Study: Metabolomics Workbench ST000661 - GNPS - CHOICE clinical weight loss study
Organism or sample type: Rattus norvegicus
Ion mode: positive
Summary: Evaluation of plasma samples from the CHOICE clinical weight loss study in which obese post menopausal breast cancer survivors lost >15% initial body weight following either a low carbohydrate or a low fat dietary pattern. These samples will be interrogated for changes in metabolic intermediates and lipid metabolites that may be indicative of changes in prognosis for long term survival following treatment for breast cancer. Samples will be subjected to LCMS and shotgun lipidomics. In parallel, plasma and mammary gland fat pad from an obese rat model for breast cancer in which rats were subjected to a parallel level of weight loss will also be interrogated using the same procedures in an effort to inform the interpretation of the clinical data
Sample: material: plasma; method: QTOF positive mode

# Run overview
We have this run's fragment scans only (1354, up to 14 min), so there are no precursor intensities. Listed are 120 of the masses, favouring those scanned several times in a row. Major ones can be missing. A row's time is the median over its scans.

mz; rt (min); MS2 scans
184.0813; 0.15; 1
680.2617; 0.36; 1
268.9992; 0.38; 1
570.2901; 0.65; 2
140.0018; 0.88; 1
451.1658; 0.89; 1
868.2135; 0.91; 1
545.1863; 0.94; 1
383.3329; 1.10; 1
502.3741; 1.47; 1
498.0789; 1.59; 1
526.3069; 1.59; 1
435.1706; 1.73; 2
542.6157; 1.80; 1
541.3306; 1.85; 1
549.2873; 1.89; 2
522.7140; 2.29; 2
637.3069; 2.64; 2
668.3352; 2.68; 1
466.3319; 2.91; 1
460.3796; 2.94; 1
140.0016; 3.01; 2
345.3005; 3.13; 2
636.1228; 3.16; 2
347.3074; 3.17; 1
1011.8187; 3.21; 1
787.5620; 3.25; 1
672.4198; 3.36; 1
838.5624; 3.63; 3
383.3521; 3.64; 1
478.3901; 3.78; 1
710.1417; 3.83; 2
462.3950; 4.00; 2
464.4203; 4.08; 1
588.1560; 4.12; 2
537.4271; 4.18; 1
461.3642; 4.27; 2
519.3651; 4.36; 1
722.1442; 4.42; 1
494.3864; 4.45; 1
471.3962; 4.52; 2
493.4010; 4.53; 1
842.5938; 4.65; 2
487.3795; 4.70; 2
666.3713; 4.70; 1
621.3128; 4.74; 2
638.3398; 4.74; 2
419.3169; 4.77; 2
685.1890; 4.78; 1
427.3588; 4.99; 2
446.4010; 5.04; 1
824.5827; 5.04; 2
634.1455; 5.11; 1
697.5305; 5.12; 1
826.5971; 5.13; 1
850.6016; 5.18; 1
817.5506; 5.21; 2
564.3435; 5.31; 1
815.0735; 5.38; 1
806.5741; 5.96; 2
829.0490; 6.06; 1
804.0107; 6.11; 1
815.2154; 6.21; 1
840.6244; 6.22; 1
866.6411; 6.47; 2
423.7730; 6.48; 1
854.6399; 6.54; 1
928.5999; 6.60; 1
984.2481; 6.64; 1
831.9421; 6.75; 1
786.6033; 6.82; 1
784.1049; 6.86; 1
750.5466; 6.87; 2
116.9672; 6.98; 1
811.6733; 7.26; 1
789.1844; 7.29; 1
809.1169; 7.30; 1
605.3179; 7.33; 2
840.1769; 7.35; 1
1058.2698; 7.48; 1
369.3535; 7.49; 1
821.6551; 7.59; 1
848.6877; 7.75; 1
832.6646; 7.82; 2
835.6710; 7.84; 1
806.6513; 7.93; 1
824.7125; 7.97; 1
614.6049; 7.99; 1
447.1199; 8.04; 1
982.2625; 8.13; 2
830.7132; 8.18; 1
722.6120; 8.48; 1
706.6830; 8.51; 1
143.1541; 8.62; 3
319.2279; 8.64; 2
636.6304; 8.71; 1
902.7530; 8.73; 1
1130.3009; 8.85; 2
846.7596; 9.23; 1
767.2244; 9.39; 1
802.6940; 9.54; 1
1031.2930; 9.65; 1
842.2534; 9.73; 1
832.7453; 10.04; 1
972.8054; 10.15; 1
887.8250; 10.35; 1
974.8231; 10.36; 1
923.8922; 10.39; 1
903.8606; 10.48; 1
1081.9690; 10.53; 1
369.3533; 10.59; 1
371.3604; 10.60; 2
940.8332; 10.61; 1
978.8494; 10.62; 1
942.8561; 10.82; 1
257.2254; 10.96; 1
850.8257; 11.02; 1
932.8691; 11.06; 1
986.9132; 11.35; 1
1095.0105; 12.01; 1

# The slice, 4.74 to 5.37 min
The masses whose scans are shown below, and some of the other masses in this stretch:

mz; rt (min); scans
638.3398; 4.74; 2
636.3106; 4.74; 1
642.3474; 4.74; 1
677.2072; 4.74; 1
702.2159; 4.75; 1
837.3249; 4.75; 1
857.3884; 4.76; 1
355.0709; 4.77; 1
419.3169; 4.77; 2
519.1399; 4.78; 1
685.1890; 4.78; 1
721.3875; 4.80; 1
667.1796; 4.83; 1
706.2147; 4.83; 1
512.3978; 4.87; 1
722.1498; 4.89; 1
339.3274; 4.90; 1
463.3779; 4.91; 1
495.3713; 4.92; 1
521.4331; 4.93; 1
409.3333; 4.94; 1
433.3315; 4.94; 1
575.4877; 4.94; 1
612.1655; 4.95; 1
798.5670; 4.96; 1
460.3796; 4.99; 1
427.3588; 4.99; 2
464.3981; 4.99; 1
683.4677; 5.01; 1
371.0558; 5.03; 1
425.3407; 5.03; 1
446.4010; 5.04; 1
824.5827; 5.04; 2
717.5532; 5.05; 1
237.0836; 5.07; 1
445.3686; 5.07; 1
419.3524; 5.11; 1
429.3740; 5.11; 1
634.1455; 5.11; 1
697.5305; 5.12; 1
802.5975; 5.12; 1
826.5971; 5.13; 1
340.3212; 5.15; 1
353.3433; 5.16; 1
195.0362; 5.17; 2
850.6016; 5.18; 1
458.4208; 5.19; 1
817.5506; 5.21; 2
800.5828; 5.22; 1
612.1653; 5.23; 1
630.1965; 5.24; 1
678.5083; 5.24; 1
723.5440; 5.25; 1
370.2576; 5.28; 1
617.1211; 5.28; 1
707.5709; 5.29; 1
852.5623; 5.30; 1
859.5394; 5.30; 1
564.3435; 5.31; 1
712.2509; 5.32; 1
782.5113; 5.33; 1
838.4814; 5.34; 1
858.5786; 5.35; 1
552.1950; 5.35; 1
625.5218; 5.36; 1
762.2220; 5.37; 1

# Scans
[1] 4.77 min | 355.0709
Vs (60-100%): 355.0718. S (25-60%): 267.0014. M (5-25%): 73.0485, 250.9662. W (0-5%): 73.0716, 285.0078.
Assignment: Likely siloxane background ion. Confidence 0.95.

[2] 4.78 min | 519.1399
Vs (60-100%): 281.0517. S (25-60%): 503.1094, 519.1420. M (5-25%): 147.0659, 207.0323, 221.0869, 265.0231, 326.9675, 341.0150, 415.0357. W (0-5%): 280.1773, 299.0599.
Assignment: Likely siloxane background ion. Confidence 0.95.

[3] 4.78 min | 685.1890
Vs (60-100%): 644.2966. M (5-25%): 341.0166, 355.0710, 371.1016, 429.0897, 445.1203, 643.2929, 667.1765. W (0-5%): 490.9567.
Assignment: Likely siloxane background ion. A better scan would help confirm this. Confidence 0.93.

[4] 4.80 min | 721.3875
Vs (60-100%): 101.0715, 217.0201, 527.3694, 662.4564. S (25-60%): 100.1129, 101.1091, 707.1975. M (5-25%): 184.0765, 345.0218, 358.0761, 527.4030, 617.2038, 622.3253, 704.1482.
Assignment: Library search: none. No formula scored well. Low-mass fragments fit 101.0715 C4H9N2O+, 100.1129 C6H14N+.

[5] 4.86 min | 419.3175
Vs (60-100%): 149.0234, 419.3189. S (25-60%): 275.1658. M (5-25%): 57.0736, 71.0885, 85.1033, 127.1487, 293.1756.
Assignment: [M+H]+ of C26H42O4; probably Diisononyl phthalate, CC(C)CCCCCCOC(=O)c1ccccc1C(=O)OCCCCCCC(C)C or a near isomer. Confidence 0.76. Likely class: Benzene and substituted derivatives.
Fragment ions: 419.3189 = C26H43O4+ precursor | 293.1756 = C17H25O4+ (C9H18 lost) | 275.1658 = C17H23O3+ (C9H20O lost) | 149.0234 = C8H5O3+ | 127.1487 = C9H19+

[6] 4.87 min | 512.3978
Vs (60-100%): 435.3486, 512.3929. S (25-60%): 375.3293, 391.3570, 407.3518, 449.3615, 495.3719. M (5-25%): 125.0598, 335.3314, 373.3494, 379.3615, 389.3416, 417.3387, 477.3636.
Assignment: Ion C29H54NO6+, likely [M+NH4]+ of C29H50O6; structure open. Confidence 0.93.
Fragment ions: 512.3929 = C29H54NO6+ precursor | 495.3719 = C29H51O6+ (NH3 lost) | 449.3615 = C28H49O4+ (CH5NO2 lost) | 435.3486 = C27H47O4+ (C2H7NO2 lost) | 417.3387 = C27H45O3+ | 407.3518 = C26H47O3+ (C3H7NO3 lost) | 391.3570 = C26H47O2+ (C3H7NO4 lost) | 389.3416 = C26H45O2+ (C3H9NO4 lost) | 375.3293 = C25H43O2+ (C4H11NO4 lost) | 373.3494 = C26H45O+ (C3H9NO5 lost) | 335.3314 = C23H43O+ (C6H11NO5 lost) | 125.0598 = C7H9O2+

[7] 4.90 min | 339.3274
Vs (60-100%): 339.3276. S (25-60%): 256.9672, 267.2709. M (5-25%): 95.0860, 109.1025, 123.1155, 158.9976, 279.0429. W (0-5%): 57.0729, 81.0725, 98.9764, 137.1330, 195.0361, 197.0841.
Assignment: Ion formula C22H43O2+; adduct and structure open.

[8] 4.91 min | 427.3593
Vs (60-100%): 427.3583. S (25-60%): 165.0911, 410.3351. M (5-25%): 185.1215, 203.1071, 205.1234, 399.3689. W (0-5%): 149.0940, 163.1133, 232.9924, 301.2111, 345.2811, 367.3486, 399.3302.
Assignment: Ion C29H47O2+, likely [M+H]+ of C29H46O2; structure open. Confidence 0.76. Likely class: Prenol lipids.
Fragment ions: 427.3583 = C29H47O2+ precursor | 345.2811 = C23H37O2+ (C6H10 lost) | 205.1234 = C13H17O2+ | 203.1071 = C13H15O2+ | 165.0911 = C10H13O2+ | 163.1133 = C11H15O+

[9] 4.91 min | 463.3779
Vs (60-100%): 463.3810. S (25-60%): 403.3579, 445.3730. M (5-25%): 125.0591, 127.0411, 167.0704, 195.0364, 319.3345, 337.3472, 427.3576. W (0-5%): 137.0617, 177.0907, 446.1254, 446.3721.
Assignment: Ion C29H51O4+, likely [M+H]+ of C29H50O4; structure open. A better scan would help confirm this. Confidence 0.80.
Fragment ions: 463.3810 = C29H51O4+ precursor | 427.3576 = C29H47O2+ (2 H2O lost) | 403.3579 = C27H47O2+ (C2H4O2 lost) | 337.3472 = C23H45O+ (C6H6O3 lost) | 319.3345 = C23H43+ (C6H8O4 lost) | 177.0907 = C11H13O2+ | 167.0704 = C9H11O3+ | 125.0591 = C7H9O2+
Ranked candidates for C29H50O4 [M+H]+: 11% CC1=C(C)C(=O)C2(CCC(C)(O)CCCC(C)CCCC(C)CCCC(C)C)OC2(C)C1=O | 10% Alpha-Tocospiro A, CC(=O)C1(O)C(C)=C(C)C(=O)C12CCC(C)(CCCC(C)CCCC(C)CCCC(C)C)O2 | 10% CC1=C(CCC(C)(O)CCCC(C)CCCC(C)CCCC(C)C)C(=O)C2(C)OC2(C)C1=O | 5% CC(=O)C12OC(C)(CCCC(C)CCCC(C)CCCC(C)C)CCC1(O)C(=O)C(C)=C2C | 3% CC1=C2CCC(C)(CCCC(C)CCCC(C)CCCC(C)C)OC23OC3(C)C(C)(O)C1=O | 61% none of these

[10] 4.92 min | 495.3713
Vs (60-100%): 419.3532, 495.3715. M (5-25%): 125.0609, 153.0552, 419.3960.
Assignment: Elutes with scan 6, and together they fit one molecule, C29H50O6, as [M+NH4]+ there and [M+H]+ here. The ion is then C29H51O6+.
Fragment ions: 495.3715 = C29H51O6+ precursor | 419.3532 = C27H47O3+ (C2H4O3 lost) | 153.0552 = C8H9O3+ | 125.0609 = C7H9O2+

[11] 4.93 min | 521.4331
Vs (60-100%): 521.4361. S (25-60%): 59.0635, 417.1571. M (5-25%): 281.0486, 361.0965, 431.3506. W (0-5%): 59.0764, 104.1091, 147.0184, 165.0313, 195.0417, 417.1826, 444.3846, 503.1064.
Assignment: Tentative composition C31H57N2O4+. This ion alone may not settle the call.

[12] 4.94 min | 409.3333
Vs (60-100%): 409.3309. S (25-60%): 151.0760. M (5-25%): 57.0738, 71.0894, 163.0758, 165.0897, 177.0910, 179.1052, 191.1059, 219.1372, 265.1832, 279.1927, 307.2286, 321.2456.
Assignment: Tentative composition C25H45O4+. A better scan would help confirm this.

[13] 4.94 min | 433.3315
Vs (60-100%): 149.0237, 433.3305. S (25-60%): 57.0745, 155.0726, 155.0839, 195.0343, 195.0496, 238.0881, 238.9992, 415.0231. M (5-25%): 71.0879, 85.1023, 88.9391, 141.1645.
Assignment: Ion formula C27H45O4+; adduct and structure open. A better scan would help confirm this.

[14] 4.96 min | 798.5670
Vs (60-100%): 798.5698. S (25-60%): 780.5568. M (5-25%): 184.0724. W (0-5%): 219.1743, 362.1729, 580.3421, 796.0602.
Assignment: Ion C44H81NO9P+, likely [M+H]+ of C44H80NO9P; structure open. Confidence 0.86. Likely class: Glycerophospholipids.
Fragment ions: 798.5698 = C44H81NO9P+ precursor | 780.5568 = C44H79NO8P+ (H2O lost) | 362.1729 = C16H29NO6P+ | 219.1743 = C15H23O+

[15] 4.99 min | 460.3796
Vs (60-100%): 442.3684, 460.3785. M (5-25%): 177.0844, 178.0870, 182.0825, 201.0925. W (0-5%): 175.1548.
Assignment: Ion formula C29H50NO3+; adduct and structure open. Confidence 0.99.
Fragment ions: 460.3785 = C29H50NO3+ precursor | 442.3684 = C29H48NO2+ (H2O lost) | 201.0925 = C13H13O2+ | 182.0825 = C9H12NO3+ | 178.0870 = C10H12NO2+

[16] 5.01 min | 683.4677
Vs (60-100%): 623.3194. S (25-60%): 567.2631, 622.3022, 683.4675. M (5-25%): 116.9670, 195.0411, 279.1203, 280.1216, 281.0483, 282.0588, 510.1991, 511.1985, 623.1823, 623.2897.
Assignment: Tentative composition C36H69NaO8P+. This ion alone may not settle the call.

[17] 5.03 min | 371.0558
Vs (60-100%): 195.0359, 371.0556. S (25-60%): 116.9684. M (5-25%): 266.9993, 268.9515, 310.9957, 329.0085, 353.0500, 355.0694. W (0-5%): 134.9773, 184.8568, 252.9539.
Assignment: Likely metal adduct ion. Confidence 0.78.

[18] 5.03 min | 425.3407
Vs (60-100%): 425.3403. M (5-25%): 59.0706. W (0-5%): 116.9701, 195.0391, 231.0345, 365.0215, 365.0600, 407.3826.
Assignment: Tentative composition C27H46NaO2+. This ion alone may not settle the call.

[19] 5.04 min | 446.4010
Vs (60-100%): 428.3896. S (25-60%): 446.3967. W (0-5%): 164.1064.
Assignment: Tentative composition C29H52NO2+. Confidence 0.73.
Fragment ions: 446.3967 = C29H52NO2+ precursor | 428.3896 = C29H50NO+ (H2O lost) | 164.1064 = C10H14NO+
Ranked candidates for C29H51NO2 [M+H]+: 10% Cc1c(C)c2c(c(C)c1NO)CCC(C)(CCCC(C)CCCC(C)CCCC(C)C)O2 | 4% Cc1c(N)c(C)c2c(c1CO)OC(C)(CCCC(C)CCCC(C)CCCC(C)C)CC2 (in silico) | 86% none of these

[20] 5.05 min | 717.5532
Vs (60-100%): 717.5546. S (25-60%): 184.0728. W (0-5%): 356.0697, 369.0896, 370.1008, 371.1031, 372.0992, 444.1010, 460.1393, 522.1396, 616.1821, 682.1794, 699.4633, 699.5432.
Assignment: Tentative composition C39H78N2O7P+. This ion alone may not settle the call. Confidence 0.50.
Fragment ions: 717.5546 = C39H78N2O7P+ precursor | 699.5432 = C39H76N2O6P+ (H2O lost) | 184.0728 = C5H15NO4P+

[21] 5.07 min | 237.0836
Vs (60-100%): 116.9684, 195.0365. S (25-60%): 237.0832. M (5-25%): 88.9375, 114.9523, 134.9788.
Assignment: Likely inorganic or metal-containing ion. Confidence 0.93.

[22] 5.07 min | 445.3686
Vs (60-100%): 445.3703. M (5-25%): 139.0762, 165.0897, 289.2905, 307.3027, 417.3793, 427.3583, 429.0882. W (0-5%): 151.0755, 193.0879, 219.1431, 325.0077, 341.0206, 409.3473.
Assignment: Tentative composition C29H49O3+.

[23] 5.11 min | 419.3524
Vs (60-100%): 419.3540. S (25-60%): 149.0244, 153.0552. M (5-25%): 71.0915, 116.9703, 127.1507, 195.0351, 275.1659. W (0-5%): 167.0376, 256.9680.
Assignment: Tentative composition C27H47O3+. A better scan would help confirm this.

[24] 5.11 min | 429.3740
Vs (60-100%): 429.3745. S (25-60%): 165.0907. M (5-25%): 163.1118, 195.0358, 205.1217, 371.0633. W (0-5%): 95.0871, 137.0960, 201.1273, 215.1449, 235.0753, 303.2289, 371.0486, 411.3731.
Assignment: Ion formula C29H49O2+; adduct and structure open. Confidence 0.95.
Fragment ions: 429.3745 = C29H49O2+ precursor | 215.1449 = C15H19O+ | 205.1217 = C13H17O2+ | 201.1273 = C14H17O+ | 165.0907 = C10H13O2+ | 163.1118 = C11H15O+ | 137.0960 = C9H13O+

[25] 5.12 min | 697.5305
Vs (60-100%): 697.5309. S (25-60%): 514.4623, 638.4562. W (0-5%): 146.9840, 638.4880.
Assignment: Ion C37H75N2NaO6P+, likely [M+Na]+ of C37H75N2O6P; structure open. Confidence 0.88.
Fragment ions: 697.5309 = C37H75N2NaO6P+ precursor | 638.4562 = C34H66NNaO6P+ (C3H9N lost) | 146.9840 = C4H4O4P+

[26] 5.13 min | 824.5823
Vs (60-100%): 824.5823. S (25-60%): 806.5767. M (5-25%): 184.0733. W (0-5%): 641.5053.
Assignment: Tentative composition C46H83NO9P+. Confidence 0.59.
Fragment ions: 824.5823 = C46H83NO9P+ precursor | 806.5767 = C46H81NO8P+ (H2O lost) | 641.5053 = C41H70O3P+ (C5H13NO6 lost) | 184.0733 = C5H15NO4P+

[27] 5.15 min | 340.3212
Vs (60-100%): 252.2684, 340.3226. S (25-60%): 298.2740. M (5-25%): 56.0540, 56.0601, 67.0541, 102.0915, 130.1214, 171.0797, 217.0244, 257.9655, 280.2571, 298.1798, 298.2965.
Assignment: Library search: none. Candidate ion formulas, none certain: C21H42NO2+ 0.57. If right, neutral C21H41NO2, [M+H]+. If C21H42NO2+: assigned product ions: 298.2740 C18H36NO2+, 252.2684 C17H34N+, 102.0915 C5H12NO+, 67.0541 C5H7+. Neutral losses: C3H6 to 298.2740.

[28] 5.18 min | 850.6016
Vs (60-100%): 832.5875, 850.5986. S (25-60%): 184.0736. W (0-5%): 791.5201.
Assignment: Likely the lipid PC 40:6;O (C48H84NO9P, [M+H]+). Confidence 0.86.
Fragment ions: 850.5986 = C48H85NO9P+ precursor | 832.5875 = C48H83NO8P+ (H2O lost) | 791.5201 = C45H76O9P+ (C3H9N lost) | 184.0736 = C5H15NO4P+

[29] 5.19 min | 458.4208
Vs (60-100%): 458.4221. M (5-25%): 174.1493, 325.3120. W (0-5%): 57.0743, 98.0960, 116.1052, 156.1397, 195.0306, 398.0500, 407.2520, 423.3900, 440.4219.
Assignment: Ion C27H56NO4+, likely [M+H]+ of C27H55NO4; structure open. A better scan would help confirm this. Confidence 0.74.
Fragment ions: 458.4221 = C27H56NO4+ precursor | 325.3120 = C21H41O2+ (C6H15NO2 lost) | 174.1493 = C9H20NO2+ | 156.1397 = C9H18NO+ | 98.0960 = C6H12N+

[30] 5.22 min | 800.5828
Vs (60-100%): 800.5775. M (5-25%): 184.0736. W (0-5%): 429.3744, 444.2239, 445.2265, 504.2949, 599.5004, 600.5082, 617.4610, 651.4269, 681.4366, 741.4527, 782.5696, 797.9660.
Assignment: Likely the lipid PC 36:3;O (C44H82NO9P, [M+H]+). Confidence 0.73.
Fragment ions: 800.5775 = C44H83NO9P+ precursor | 782.5696 = C44H81NO8P+ (H2O lost) | 445.2265 = C21H36NO7P+• | 429.3744 = C29H49O2+ | 184.0736 = C5H15NO4P+

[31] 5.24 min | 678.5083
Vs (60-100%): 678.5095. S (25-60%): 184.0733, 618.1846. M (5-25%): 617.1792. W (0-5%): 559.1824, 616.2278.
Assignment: PC 28:0, C36H72NO8P, [M+H]+; phosphatidylcholine by its class-specific fragments.
Fragment ions: 678.5095 = C36H73NO8P+ precursor | 184.0733 = C5H15NO4P+

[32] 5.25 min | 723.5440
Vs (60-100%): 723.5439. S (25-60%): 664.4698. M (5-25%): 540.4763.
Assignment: Tentatively the lipid SM 34:2;O2 (C39H77N2O6P, [M+Na]+). Confidence 0.55.
Fragment ions: 723.5439 = C39H77N2NaO6P+ precursor | 664.4698 = C36H68NNaO6P+ (C3H9N lost)

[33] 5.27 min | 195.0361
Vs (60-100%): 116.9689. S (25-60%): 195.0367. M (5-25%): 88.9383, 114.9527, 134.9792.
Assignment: Likely inorganic or metal-containing ion. Confidence 0.80.

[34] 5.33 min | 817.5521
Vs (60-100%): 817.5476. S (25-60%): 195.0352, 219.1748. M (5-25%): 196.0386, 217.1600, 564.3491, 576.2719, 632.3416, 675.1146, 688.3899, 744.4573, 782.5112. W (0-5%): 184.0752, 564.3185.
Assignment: Tentative composition C48H73N4O7+. Confidence 0.73. Likely class: Benzene and substituted derivatives. A better scan would help confirm this.
Fragment ions: 817.5476 = C48H73N4O7+ precursor | 782.5112 = C48H68N3O6+ (H2O + NH3 lost) | 744.4573 = C44H62N3O7+ (C4H11N lost) | 576.2719 = C32H38N3O7+ | 564.3185 = C33H44N2O6+• | 219.1748 = C15H23O+ | 217.1600 = C15H21O+ | 184.0752 = C12H10NO+

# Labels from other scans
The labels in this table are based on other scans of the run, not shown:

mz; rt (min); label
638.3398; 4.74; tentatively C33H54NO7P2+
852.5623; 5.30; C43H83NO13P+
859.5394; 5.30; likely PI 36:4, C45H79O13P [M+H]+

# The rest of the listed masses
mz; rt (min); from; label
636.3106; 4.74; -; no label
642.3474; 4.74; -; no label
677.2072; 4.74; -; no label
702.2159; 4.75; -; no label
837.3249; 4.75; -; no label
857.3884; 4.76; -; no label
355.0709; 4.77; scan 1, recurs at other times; probably a siloxane background ion (perhaps background, or a peak's tail)
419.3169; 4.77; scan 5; likely Diisononyl phthalate or an isomer, C26H42O4 [M+H]+, usually a lab contaminant
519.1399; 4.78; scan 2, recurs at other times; probably a siloxane background ion (perhaps background, or a peak's tail)
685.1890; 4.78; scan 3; probably a siloxane background ion
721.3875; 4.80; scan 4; no label
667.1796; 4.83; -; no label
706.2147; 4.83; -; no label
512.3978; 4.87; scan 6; probably C29H50O6 [M+NH4]+
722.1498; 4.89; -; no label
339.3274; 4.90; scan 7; probably C22H43O2+
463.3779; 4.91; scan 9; probably C29H50O4 [M+H]+
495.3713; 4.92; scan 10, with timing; probably [M+H]+ of the molecule that gives 512.3978 (C29H50O6)
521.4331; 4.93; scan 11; tentatively C31H57N2O4+
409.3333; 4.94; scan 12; tentatively C25H45O4+
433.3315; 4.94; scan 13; probably C27H45O4+
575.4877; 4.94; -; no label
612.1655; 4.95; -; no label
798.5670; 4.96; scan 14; probably C44H80NO9P [M+H]+
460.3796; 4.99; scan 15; C29H50NO3+
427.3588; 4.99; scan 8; probably C29H46O2 [M+H]+
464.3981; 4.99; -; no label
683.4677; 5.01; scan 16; tentatively C36H69NaO8P+
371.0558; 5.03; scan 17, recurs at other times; probably a metal adduct ion (perhaps background, or a peak's tail)
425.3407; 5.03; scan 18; tentatively C27H46NaO2+
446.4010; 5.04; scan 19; tentatively C29H52NO2+
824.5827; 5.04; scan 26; tentatively C46H83NO9P+
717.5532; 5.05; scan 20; tentatively C39H78N2O7P+
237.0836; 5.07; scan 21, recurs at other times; probably an inorganic or metal-containing ion (perhaps background, or a peak's tail)
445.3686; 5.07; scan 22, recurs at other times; tentatively C29H49O3+ (perhaps background, or a peak's tail)
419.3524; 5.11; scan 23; tentatively C27H47O3+
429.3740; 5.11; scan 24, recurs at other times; C29H49O2+ (perhaps background, or a peak's tail)
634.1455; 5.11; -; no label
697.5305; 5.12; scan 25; probably C37H75N2O6P [M+Na]+
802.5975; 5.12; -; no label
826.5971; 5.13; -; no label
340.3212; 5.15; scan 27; no label
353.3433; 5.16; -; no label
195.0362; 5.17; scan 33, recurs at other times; probably an inorganic or metal-containing ion (perhaps background, or a peak's tail)
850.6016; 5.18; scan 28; likely PC 40:6;O, C48H84NO9P [M+H]+
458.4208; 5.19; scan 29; probably C27H55NO4 [M+H]+
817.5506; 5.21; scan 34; tentatively C48H73N4O7+
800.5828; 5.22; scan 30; likely PC 36:3;O, C44H82NO9P [M+H]+
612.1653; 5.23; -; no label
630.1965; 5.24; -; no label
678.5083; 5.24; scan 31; PC 28:0, C36H72NO8P [M+H]+
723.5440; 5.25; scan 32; tentatively SM 34:2;O2, C39H77N2O6P [M+Na]+
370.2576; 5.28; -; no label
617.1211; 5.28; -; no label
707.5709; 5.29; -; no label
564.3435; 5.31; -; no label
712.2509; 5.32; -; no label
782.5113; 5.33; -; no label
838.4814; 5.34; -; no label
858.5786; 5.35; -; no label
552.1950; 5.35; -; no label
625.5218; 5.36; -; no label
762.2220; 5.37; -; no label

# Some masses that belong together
- At 4.87 min, 2 masses probably come from one molecule, C29H50O6: 512.3978 [M+NH4]+ and 495.3713 [M+H]+.